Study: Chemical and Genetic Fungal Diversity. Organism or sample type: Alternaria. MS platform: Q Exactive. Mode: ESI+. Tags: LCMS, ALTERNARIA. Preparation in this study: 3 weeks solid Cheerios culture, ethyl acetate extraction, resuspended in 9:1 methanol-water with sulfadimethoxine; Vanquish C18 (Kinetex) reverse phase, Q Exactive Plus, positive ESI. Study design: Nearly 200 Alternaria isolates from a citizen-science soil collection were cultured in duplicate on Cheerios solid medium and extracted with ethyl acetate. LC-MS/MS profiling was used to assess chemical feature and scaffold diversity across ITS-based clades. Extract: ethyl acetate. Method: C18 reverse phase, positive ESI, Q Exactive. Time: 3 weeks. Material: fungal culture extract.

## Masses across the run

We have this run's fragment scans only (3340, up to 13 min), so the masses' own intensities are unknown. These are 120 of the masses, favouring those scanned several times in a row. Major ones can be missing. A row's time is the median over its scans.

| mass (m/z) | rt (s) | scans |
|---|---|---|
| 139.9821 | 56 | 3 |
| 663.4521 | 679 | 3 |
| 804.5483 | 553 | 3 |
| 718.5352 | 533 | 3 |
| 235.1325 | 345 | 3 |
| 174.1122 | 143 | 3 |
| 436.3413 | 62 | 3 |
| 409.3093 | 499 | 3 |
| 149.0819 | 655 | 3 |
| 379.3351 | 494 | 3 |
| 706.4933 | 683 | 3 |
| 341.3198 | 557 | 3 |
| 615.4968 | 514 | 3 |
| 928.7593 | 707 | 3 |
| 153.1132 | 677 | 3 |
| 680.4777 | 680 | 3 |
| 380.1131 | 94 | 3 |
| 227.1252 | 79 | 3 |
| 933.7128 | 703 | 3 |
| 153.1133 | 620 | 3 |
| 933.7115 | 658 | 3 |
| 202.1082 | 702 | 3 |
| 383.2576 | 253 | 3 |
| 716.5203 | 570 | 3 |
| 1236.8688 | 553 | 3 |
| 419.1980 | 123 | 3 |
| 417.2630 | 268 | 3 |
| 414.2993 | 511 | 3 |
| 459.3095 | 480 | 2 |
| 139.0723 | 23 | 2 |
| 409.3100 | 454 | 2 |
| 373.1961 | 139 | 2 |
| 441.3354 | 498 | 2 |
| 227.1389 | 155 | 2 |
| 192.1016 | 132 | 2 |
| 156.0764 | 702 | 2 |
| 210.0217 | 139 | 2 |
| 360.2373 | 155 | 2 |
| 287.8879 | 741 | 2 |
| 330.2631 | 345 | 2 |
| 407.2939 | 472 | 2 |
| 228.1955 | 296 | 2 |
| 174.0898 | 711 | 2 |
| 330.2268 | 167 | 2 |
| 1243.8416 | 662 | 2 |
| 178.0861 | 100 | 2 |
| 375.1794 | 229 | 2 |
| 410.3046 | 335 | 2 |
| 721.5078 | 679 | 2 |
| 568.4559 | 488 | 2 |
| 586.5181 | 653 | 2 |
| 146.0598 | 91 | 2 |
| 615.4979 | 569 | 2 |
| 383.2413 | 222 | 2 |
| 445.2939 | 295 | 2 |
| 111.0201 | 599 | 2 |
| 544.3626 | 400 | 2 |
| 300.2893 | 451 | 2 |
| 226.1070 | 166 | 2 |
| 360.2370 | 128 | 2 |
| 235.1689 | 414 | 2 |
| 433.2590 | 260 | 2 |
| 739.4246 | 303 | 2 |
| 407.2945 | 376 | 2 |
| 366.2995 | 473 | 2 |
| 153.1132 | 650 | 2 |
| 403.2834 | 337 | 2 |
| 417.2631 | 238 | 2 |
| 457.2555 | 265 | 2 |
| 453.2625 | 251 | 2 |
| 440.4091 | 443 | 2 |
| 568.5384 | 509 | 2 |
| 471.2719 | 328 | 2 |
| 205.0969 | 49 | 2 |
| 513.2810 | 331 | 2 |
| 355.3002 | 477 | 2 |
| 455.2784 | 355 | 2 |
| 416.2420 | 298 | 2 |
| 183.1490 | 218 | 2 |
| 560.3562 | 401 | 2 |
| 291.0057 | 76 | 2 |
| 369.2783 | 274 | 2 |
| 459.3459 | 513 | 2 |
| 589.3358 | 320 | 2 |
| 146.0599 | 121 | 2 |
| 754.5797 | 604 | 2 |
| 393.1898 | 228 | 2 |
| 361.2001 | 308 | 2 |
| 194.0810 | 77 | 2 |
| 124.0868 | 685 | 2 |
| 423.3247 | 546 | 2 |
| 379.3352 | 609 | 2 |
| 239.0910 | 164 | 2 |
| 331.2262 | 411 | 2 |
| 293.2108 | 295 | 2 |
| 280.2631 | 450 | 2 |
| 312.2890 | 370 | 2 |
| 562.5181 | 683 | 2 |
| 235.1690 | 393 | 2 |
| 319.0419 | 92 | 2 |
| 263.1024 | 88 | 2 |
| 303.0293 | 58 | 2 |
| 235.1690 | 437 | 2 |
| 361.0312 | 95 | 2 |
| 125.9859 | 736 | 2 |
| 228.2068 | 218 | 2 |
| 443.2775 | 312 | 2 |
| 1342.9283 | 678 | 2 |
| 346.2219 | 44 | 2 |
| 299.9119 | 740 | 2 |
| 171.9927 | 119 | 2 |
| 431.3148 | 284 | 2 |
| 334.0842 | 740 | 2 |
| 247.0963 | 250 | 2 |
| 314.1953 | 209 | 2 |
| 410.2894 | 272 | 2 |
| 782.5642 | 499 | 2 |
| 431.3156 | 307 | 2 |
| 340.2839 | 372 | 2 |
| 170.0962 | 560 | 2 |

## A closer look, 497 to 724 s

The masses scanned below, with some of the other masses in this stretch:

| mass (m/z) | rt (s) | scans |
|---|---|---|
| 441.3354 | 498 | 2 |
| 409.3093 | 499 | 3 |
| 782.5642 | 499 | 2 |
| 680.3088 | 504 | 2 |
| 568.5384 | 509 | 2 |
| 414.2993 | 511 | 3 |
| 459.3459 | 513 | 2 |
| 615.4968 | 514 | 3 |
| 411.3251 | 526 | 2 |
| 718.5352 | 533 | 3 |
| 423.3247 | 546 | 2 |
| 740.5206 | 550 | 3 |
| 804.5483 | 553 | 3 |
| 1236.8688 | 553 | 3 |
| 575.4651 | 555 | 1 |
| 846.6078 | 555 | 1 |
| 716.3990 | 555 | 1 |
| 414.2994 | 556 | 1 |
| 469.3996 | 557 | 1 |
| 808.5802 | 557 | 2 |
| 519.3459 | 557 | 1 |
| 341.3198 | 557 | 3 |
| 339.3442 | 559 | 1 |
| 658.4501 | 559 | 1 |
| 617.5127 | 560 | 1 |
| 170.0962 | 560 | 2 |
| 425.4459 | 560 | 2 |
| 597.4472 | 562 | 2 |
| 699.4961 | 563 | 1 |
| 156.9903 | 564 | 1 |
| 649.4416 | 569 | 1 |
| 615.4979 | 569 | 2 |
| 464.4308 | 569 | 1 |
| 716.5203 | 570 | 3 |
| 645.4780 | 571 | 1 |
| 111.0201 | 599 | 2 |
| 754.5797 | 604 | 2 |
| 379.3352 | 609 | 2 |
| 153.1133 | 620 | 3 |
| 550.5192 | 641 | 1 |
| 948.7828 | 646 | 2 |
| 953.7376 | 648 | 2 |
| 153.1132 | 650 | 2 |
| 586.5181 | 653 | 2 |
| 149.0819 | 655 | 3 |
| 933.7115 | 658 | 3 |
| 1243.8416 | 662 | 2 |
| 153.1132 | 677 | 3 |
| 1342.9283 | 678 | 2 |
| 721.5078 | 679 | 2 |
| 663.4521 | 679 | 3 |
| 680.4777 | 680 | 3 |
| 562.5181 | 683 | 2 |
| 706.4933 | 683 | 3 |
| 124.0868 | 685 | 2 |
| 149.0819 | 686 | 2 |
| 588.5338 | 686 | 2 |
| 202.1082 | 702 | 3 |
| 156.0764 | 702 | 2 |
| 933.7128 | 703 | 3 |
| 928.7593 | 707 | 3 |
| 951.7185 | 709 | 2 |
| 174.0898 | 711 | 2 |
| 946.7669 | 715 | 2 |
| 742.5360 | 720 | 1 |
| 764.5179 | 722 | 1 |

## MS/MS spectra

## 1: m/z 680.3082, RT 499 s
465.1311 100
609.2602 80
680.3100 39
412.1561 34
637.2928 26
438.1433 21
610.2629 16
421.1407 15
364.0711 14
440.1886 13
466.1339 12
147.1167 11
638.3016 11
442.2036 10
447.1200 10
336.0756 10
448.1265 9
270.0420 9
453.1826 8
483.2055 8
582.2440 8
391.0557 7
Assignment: Fragments with one fitting formula: 147.1167 C11H15+.

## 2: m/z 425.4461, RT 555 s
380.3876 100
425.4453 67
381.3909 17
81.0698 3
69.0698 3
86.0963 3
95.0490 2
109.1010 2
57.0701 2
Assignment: Likely N-[3-(dimethylamino)propyl]docosanamide, CCCCCCCCCCCCCCCCCCCCCC(=O)NCCCN(C)C or a close isomer (C27H56N2O, [M+H]+).
Assigned peaks: 425.4453: precursor | 380.3876: C25H50NO+ (loss of C2H7N)

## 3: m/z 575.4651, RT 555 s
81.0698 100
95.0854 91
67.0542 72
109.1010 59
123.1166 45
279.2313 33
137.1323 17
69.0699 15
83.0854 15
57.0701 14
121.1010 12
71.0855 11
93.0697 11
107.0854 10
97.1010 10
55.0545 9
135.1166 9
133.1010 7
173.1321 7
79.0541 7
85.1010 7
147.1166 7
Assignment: Ion formula probably C36H63O5+.
Assigned peaks: 279.2313: C18H31O2+ | 173.1321: C13H17+ | 147.1166: C11H15+ | 137.1323: C10H17+ | 135.1166: C10H15+ | 133.1010: C10H13+ | 123.1166: C9H15+ | 109.1010: C8H13+ | 107.0854: C8H11+ | 97.1010: C7H13+ | 95.0854: C7H11+ | 93.0697: C7H9+ | 85.1010: C6H13+ | 83.0854: C6H11+ | 81.0698: C6H9+ | 79.0541: C6H7+ | 71.0855: C5H11+ | 69.0699: C5H9+ | 67.0542: C5H7+ | 57.0701: C4H9+ | 55.0545: C4H7+

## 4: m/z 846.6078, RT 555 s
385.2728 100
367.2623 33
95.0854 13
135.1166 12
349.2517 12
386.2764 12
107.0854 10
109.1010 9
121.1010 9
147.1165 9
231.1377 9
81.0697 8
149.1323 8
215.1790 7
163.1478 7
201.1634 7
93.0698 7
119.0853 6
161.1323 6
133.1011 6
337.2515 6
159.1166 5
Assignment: Fragments with one fitting formula: 163.1478 C12H19+, 161.1323 C12H17+, 159.1166 C12H15+, 149.1323 C11H17+, 147.1165 C11H15+, 135.1166 C10H15+, 133.1011 C10H13+, 119.0853 C9H11+, 109.1010 C8H13+, 107.0854 C8H11+, 95.0854 C7H11+, 93.0698 C7H9+, 81.0697 C6H9+.

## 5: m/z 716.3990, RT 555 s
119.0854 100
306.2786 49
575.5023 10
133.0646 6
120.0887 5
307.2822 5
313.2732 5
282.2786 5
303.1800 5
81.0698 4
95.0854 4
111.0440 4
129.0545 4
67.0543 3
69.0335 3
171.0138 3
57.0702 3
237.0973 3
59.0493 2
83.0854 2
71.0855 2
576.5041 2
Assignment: Ranked ion formulas (unconfirmed): C39H58NO11+ 0.71. Under C39H58NO11+: fragments: 313.2732 C19H37O3+, 306.2786 C20H36NO+, 303.1800 C15H27O6+, 282.2786 C18H36NO+, 133.0646 C9H9O+, 119.0854 C9H11+, 81.0698 C6H9+.

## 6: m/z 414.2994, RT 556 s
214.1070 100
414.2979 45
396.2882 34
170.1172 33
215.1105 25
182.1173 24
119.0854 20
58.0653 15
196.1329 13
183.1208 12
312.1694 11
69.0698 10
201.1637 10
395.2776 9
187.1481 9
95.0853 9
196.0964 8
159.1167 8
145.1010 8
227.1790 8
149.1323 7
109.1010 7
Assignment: Ion C26H40NO3+, likely [M+H]+ of C26H39NO3; structure open.
Possible structures for C26H39NO3 [M+H]+ (probability): CC=C(C)C1C=CC2CC(C)CC(C)C2C1C(O)=C1C(=O)C(C(C)CC)N(C)C1=O (0.28) | Trichobotrysin E, CC=C(C)C1C(C)=CC2CCCC(C)C2C1C(O)=C1C(=O)C(C(C)CC)N(C)C1=O (0.17) | not listed (0.55)
Assigned peaks: 414.2979: precursor | 396.2882: C26H38NO2+ (loss of H2O) | 227.1790: C17H23+ (loss of C9H17NO3) | 201.1637: C15H21+ | 196.1329: C11H18NO2+ | 196.0964: C10H14NO3+ | 187.1481: C14H19+ | 182.1173: C10H16NO2+ | 170.1172: C9H16NO2+ | 159.1167: C12H15+ | 149.1323: C11H17+ | 145.1010: C11H13+ | 119.0854: C9H11+ | 109.1010: C8H13+ | 95.0853: C7H11+ | 69.0698: C5H9+ | 58.0653: C3H8N+

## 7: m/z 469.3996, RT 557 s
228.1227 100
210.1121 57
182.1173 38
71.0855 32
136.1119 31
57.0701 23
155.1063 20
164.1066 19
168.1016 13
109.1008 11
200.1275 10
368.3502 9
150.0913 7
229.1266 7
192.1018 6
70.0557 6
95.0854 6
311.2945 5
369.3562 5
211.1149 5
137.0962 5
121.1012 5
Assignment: Ranked ion formulas (unconfirmed): C27H53N2O4+ 0.74. The first would be C27H52N2O4 as [M+H]+. Under C27H53N2O4+: assigned product ions: 311.2945 C20H39O2+, 228.1227 C11H18NO4+, 210.1121 C11H16NO3+, 200.1275 C10H18NO3+, 192.1018 C11H14NO2+, 182.1173 C10H16NO2+, 168.1016 C9H14NO2+, 164.1066 C10H14NO+, 155.1063 C9H15O2+, 150.0913 C9H12NO+, 137.0962 C9H13O+, 136.1119 C9H14N+, 109.1008 C8H13+, 95.0854 C7H11+, 71.0855 C5H11+, 57.0701 C4H9+.

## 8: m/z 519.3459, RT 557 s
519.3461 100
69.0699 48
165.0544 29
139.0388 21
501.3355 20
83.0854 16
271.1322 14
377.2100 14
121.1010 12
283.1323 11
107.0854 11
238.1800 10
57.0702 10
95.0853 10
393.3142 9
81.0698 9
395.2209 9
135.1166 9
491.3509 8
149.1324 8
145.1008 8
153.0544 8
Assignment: Level 4: C34H47O4+.
Assigned peaks: 519.3461: precursor | 501.3355: C34H45O3+ (loss of H2O) | 491.3509: C33H47O3+ (loss of CO) | 395.2209: C25H31O4+ (loss of C9H16) | 393.3142: C28H41O+ (loss of C6H6O3) | 377.2100: C25H29O3+ (loss of C9H18O) | 283.1323: C18H19O3+ | 271.1322: C17H19O3+ | 165.0544: C9H9O3+ | 153.0544: C8H9O3+ | 149.1324: C11H17+ | 145.1008: C11H13+ | 139.0388: C7H7O3+ | 135.1166: C10H15+ | 107.0854: C8H11+ | 95.0853: C7H11+ | 83.0854: C6H11+ | 81.0698: C6H9+ | 69.0699: C5H9+ | 57.0702: C4H9+

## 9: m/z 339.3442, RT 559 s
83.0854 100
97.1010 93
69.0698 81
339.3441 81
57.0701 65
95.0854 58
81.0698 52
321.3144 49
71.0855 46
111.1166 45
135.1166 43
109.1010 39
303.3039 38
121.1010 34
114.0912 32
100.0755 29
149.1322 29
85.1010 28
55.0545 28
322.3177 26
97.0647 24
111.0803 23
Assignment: Ion C22H44NO+, likely [M+H]+ of C22H43NO; structure open. What was isolated is the M+1 isotope of that ion.

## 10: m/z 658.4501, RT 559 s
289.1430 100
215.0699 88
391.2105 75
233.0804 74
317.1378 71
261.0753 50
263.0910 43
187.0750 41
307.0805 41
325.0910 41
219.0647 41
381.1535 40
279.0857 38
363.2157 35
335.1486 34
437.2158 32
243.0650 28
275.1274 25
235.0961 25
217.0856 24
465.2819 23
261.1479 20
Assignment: No annotation.

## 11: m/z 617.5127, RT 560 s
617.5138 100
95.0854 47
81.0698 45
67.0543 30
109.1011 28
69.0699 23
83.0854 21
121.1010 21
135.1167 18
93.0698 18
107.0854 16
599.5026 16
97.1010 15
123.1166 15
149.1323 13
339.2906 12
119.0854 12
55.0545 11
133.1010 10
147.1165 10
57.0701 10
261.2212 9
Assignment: Ion formula probably C39H69O5+.
Assigned peaks: 617.5138: precursor | 599.5026: C39H67O4+ (loss of H2O) | 261.2212: C18H29O+ | 149.1323: C11H17+ | 147.1165: C11H15+ | 135.1167: C10H15+ | 133.1010: C10H13+ | 123.1166: C9H15+ | 119.0854: C9H11+ | 109.1011: C8H13+ | 107.0854: C8H11+ | 97.1010: C7H13+ | 95.0854: C7H11+ | 93.0698: C7H9+ | 83.0854: C6H11+ | 81.0698: C6H9+ | 69.0699: C5H9+ | 67.0543: C5H7+ | 57.0701: C4H9+ | 55.0545: C4H7+

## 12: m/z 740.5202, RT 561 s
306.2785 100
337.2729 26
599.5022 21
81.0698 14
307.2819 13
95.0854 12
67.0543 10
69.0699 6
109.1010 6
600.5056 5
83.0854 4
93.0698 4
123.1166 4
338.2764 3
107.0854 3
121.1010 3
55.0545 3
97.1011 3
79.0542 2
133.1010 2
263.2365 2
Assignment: Ion C41H75NO8P+, likely [M+H]+ of C41H74NO8P; structure open. Class: Glycerophospholipids.
Assigned peaks: 599.5022: C39H67O4+ (loss of C2H8NO4P) | 337.2729: C21H37O3+ | 306.2785: C20H36NO+ | 109.1010: C8H13+ | 95.0854: C7H11+ | 81.0698: C6H9+ | 69.0699: C5H9+ | 67.0543: C5H7+

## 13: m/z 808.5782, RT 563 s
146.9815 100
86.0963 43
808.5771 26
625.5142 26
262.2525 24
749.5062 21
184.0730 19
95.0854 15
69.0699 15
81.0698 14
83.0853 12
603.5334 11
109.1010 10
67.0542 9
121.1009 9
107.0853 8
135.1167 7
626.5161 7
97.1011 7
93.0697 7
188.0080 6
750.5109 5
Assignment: Ion C44H84NNaO8P+, likely [M+Na]+ of C44H84NO8P; structure open. Class: Glycerophospholipids.
Assigned peaks: 808.5771: precursor | 749.5062: C41H75NaO8P+ (loss of C3H9N) | 262.2525: C18H32N+ | 188.0080: C4H8NNaO4P+ | 146.9815: C2H5NaO4P+ | 135.1167: C10H15+ | 109.1010: C8H13+ | 107.0853: C8H11+ | 97.1011: C7H13+ | 95.0854: C7H11+ | 93.0697: C7H9+ | 86.0963: C5H12N+ | 83.0853: C6H11+ | 81.0698: C6H9+ | 69.0699: C5H9+ | 67.0542: C5H7+

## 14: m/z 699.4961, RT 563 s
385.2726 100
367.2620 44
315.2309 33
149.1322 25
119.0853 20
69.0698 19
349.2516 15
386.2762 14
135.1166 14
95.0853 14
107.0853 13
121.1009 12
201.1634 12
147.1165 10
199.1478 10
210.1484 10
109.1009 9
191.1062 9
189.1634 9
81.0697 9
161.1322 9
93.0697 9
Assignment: Ion formula probably C39H72O8P+. This ion alone may not settle the call.
Assigned peaks: 367.2620: C25H35O2+ | 349.2516: C25H33O+ | 315.2309: C21H31O2+ | 201.1634: C15H21+ | 199.1478: C15H19+ | 191.1062: C12H15O2+ | 189.1634: C14H21+ | 161.1322: C12H17+ | 149.1322: C11H17+ | 147.1165: C11H15+ | 135.1166: C10H15+ | 119.0853: C9H11+ | 109.1009: C8H13+ | 107.0853: C8H11+ | 95.0853: C7H11+ | 93.0697: C7H9+ | 81.0697: C6H9+ | 69.0698: C5H9+

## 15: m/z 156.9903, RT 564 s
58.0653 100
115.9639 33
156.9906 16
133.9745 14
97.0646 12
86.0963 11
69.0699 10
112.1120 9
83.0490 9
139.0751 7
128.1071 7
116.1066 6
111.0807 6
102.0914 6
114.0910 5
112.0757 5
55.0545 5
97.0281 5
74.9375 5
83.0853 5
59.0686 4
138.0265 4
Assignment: Unknown.

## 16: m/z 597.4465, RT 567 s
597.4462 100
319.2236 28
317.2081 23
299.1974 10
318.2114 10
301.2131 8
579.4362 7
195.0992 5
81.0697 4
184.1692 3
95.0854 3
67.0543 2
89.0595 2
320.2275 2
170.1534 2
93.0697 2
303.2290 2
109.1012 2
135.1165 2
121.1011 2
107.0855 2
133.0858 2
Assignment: Ion C36H62NaO5+, likely [M+Na]+ of C36H62O5; structure open.
Assigned peaks: 597.4462: precursor | 579.4362: C36H60NaO4+ (loss of H2O) | 319.2236: C18H32NaO3+ | 317.2081: C18H30NaO3+ | 303.2290: C18H32NaO2+ | 301.2131: C18H30NaO2+ | 299.1974: C18H28NaO2+ | 195.0992: C9H16NaO3+ | 135.1165: C10H15+ | 109.1012: C8H13+ | 107.0855: C8H11+ | 95.0854: C7H11+ | 93.0697: C7H9+ | 81.0697: C6H9+ | 67.0543: C5H7+

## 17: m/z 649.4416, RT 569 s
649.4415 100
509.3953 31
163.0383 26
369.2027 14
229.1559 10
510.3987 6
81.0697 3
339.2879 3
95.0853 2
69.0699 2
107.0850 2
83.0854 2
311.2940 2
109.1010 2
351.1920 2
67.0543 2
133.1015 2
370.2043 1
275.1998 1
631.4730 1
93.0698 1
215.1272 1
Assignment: Ion formula probably C39H62NaO6+. This ion alone may not settle the call.
Assigned peaks: 649.4415: precursor | 509.3953: C32H54NaO3+ (loss of C7H8O3) | 369.2027: C21H30NaO4+ | 351.1920: C21H28NaO3+ | 339.2879: C21H39O3+ | 311.2940: C20H39O2+ | 275.1998: C18H27O2+ | 229.1559: C14H22NaO+ | 163.0383: C9H7O3+ | 133.1015: C10H13+ | 109.1010: C8H13+ | 107.0850: C8H11+ | 95.0853: C7H11+ | 93.0698: C7H9+ | 83.0854: C6H11+ | 81.0697: C6H9+ | 69.0699: C5H9+ | 67.0543: C5H7+

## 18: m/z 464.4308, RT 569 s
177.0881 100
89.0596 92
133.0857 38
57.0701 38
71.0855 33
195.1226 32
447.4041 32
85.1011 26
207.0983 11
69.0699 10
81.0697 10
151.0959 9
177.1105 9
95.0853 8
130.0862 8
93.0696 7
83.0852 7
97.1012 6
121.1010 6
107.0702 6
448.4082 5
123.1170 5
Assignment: Ion C26H58NO5+, likely [M+NH4]+ of C26H54O5; structure open.
Possible structures for C26H54O5 [M+NH4]+ (probability): 2-[2-[2-(2-octadecoxyethoxy)ethoxy]ethoxy]ethanol, CCCCCCCCCCCCCCCCCCOCCOCCOCCOCCO (0.46) | not listed (0.54)
Assigned peaks: 447.4041: C26H55O5+ (loss of NH3) | 195.1226: C8H19O5+ | 151.0959: C6H15O4+ | 123.1170: C9H15+ | 107.0702: C4H11O3+ | 97.1012: C7H13+ | 95.0853: C7H11+ | 93.0696: C7H9+ | 85.1011: C6H13+ | 83.0852: C6H11+ | 81.0697: C6H9+ | 71.0855: C5H11+ | 69.0699: C5H9+ | 57.0701: C4H9+

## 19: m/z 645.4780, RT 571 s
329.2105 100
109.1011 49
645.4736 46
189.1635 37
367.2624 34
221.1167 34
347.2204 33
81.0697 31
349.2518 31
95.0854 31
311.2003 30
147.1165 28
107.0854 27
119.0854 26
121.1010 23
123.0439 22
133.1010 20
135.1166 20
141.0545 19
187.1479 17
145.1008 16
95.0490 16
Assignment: Fragments with one fitting formula: 147.1165 C11H15+, 145.1008 C11H13+, 141.0545 C7H9O3+, 135.1166 C10H15+, 133.1010 C10H13+, 123.0439 C7H7O2+, 119.0854 C9H11+, 109.1011 C8H13+, 107.0854 C8H11+, 95.0854 C7H11+, 95.0490 C6H7O+, 81.0697 C6H9+. Ranked ion formulas (unconfirmed): C33H65N4O8+ 0.25.

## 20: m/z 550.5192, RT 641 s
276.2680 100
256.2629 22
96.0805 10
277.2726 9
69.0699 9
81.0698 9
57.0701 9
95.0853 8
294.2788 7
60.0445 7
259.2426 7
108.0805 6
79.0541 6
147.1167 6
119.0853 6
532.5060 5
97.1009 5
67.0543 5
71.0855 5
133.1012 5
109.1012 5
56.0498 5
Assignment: Lipid Cer 35:2;O2 (C35H67NO3, [M+H]+); chains and positions are not fixed.
Assigned peaks: 294.2788: C19H36NO+ | 276.2680: C19H34N+ | 259.2426: C19H31+ | 256.2629: C16H34NO+ | 147.1167: C11H15+ | 133.1012: C10H13+ | 119.0853: C9H11+ | 109.1012: C8H13+ | 108.0805: C7H10N+ | 97.1009: C7H13+ | 96.0805: C6H10N+ | 95.0853: C7H11+ | 81.0698: C6H9+ | 79.0541: C6H7+ | 71.0855: C5H11+ | 69.0699: C5H9+ | 67.0543: C5H7+ | 60.0445: C2H6NO+ | 57.0701: C4H9+ | 56.0498: C3H6N+

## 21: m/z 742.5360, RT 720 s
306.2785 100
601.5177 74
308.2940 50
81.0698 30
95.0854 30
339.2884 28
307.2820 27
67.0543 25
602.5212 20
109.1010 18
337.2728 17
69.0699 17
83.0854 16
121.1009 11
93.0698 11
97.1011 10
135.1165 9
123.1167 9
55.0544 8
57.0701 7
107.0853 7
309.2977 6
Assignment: phosphatidylethanolamine; PE 36:3; C41H76NO8P; [M+H]+.
Assigned peaks: 601.5177: C39H69O4+ (loss of C2H8NO4P) | 339.2884: C21H39O3+ | 337.2728: C21H37O3+ | 308.2940: C20H38NO+ | 306.2785: C20H36NO+ | 135.1165: C10H15+ | 123.1167: C9H15+ | 109.1010: C8H13+ | 107.0853: C8H11+ | 97.1011: C7H13+ | 95.0854: C7H11+ | 93.0698: C7H9+ | 83.0854: C6H11+ | 81.0698: C6H9+ | 69.0699: C5H9+ | 67.0543: C5H7+ | 57.0701: C4H9+ | 55.0544: C4H7+

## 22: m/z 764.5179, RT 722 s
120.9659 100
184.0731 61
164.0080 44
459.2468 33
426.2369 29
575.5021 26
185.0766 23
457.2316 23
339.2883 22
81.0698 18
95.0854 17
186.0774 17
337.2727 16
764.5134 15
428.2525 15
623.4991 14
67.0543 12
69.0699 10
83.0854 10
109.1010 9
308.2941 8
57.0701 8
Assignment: Elutes with scan 21, and the two masses fit one molecule, C41H76NO8P, as [M+H]+ there and [M+Na]+ here. From this scan alone: The ion is best explained as C43H75NO8P+.
Assigned peaks: 764.5134: precursor | 575.5021: C37H67O4+ (loss of C6H8NO4P) | 339.2883: C21H39O3+ | 337.2727: C21H37O3+ | 308.2941: C20H38NO+ | 184.0731: C5H15NO4P+ | 109.1010: C8H13+ | 95.0854: C7H11+ | 83.0854: C6H11+ | 81.0698: C6H9+ | 69.0699: C5H9+ | 67.0543: C5H7+ | 57.0701: C4H9+

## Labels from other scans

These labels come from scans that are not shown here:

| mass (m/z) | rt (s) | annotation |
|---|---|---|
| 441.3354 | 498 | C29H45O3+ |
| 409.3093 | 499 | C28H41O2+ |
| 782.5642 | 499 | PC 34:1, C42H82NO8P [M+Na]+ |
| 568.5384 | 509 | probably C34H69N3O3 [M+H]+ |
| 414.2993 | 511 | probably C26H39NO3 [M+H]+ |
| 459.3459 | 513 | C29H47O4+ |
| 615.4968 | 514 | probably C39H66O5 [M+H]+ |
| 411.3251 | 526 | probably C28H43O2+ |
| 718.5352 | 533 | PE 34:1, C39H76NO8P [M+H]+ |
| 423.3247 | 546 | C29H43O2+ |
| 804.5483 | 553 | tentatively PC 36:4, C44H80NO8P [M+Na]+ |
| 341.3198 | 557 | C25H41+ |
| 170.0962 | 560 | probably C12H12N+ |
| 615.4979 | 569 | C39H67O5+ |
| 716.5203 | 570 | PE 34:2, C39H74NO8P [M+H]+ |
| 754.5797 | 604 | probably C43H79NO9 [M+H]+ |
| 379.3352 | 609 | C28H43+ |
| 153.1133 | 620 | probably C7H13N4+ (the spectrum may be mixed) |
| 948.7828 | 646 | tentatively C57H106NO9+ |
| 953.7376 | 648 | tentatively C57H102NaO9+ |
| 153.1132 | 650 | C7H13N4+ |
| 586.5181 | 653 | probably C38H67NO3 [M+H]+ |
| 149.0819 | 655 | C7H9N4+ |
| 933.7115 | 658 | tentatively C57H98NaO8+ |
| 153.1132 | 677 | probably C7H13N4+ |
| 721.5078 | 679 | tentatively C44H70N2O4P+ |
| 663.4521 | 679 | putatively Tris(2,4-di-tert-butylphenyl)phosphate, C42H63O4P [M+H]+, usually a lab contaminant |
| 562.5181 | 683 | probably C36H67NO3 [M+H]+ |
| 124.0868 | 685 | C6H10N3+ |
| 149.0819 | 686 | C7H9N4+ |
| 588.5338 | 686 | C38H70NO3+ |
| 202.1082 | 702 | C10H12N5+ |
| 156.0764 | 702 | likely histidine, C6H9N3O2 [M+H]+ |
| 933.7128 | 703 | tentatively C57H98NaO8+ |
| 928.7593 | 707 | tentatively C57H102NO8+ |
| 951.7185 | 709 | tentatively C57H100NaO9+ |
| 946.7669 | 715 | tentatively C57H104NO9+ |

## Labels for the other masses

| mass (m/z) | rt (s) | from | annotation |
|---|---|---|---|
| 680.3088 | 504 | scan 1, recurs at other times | unknown (perhaps background, or a peak's tail) |
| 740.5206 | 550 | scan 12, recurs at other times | probably C41H74NO8P [M+H]+ (perhaps background, or a peak's tail) |
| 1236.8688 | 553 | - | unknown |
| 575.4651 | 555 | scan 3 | tentatively C36H63O5+ |
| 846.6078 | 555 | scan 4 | unknown |
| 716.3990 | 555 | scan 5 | unknown |
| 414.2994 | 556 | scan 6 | probably C26H39NO3 [M+H]+ |
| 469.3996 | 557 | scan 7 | unknown |
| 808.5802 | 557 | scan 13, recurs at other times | probably C44H84NO8P [M+Na]+ (perhaps background, or a peak's tail) |
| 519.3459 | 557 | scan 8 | C34H47O4+ |
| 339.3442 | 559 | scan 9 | perhaps an isotope peak of C22H44NO+ |
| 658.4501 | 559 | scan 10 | unknown |
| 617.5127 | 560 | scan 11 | tentatively C39H69O5+ |
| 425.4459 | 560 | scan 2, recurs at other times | likely N-[3-(dimethylamino)propyl]docosanamide or an isomer, C27H56N2O [M+H]+, usually a lab contaminant (perhaps background, or a peak's tail) |
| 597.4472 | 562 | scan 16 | probably C36H62O5 [M+Na]+ |
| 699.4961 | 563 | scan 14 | tentatively C39H72O8P+ |
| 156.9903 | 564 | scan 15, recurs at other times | unknown (perhaps background, or a peak's tail) |
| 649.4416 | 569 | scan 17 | tentatively C39H62NaO6+ |
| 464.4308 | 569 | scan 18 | probably C26H54O5 [M+NH4]+ |
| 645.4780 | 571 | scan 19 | unknown |
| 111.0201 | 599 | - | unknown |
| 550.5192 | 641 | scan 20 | Cer 35:2;O2, C35H67NO3 [M+H]+ |
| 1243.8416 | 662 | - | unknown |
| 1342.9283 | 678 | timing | probably [2M+NH4]+ of the molecule that gives 663.4521 (putatively Tris(2,4-di-tert-butylphenyl)phosphate), usually a lab contaminant |
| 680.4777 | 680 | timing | probably [M+NH4]+ of the molecule that gives 663.4521 (putatively Tris(2,4-di-tert-butylphenyl)phosphate), usually a lab contaminant |
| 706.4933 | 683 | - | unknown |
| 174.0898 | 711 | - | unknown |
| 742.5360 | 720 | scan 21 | PE 36:3, C41H76NO8P [M+H]+ |
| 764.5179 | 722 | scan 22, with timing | C43H75NO8P+, though it may just be [M+Na]+ of the molecule that gives 742.5360 (PE 36:3) |

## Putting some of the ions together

- At 679 s, 3 masses probably come from one molecule, putatively Tris(2,4-di-tert-butylphenyl)phosphate (C42H63O4P), usually a lab contaminant: 663.4521 [M+H]+, 680.4777 [M+NH4]+ and 1342.9283 [2M+NH4]+.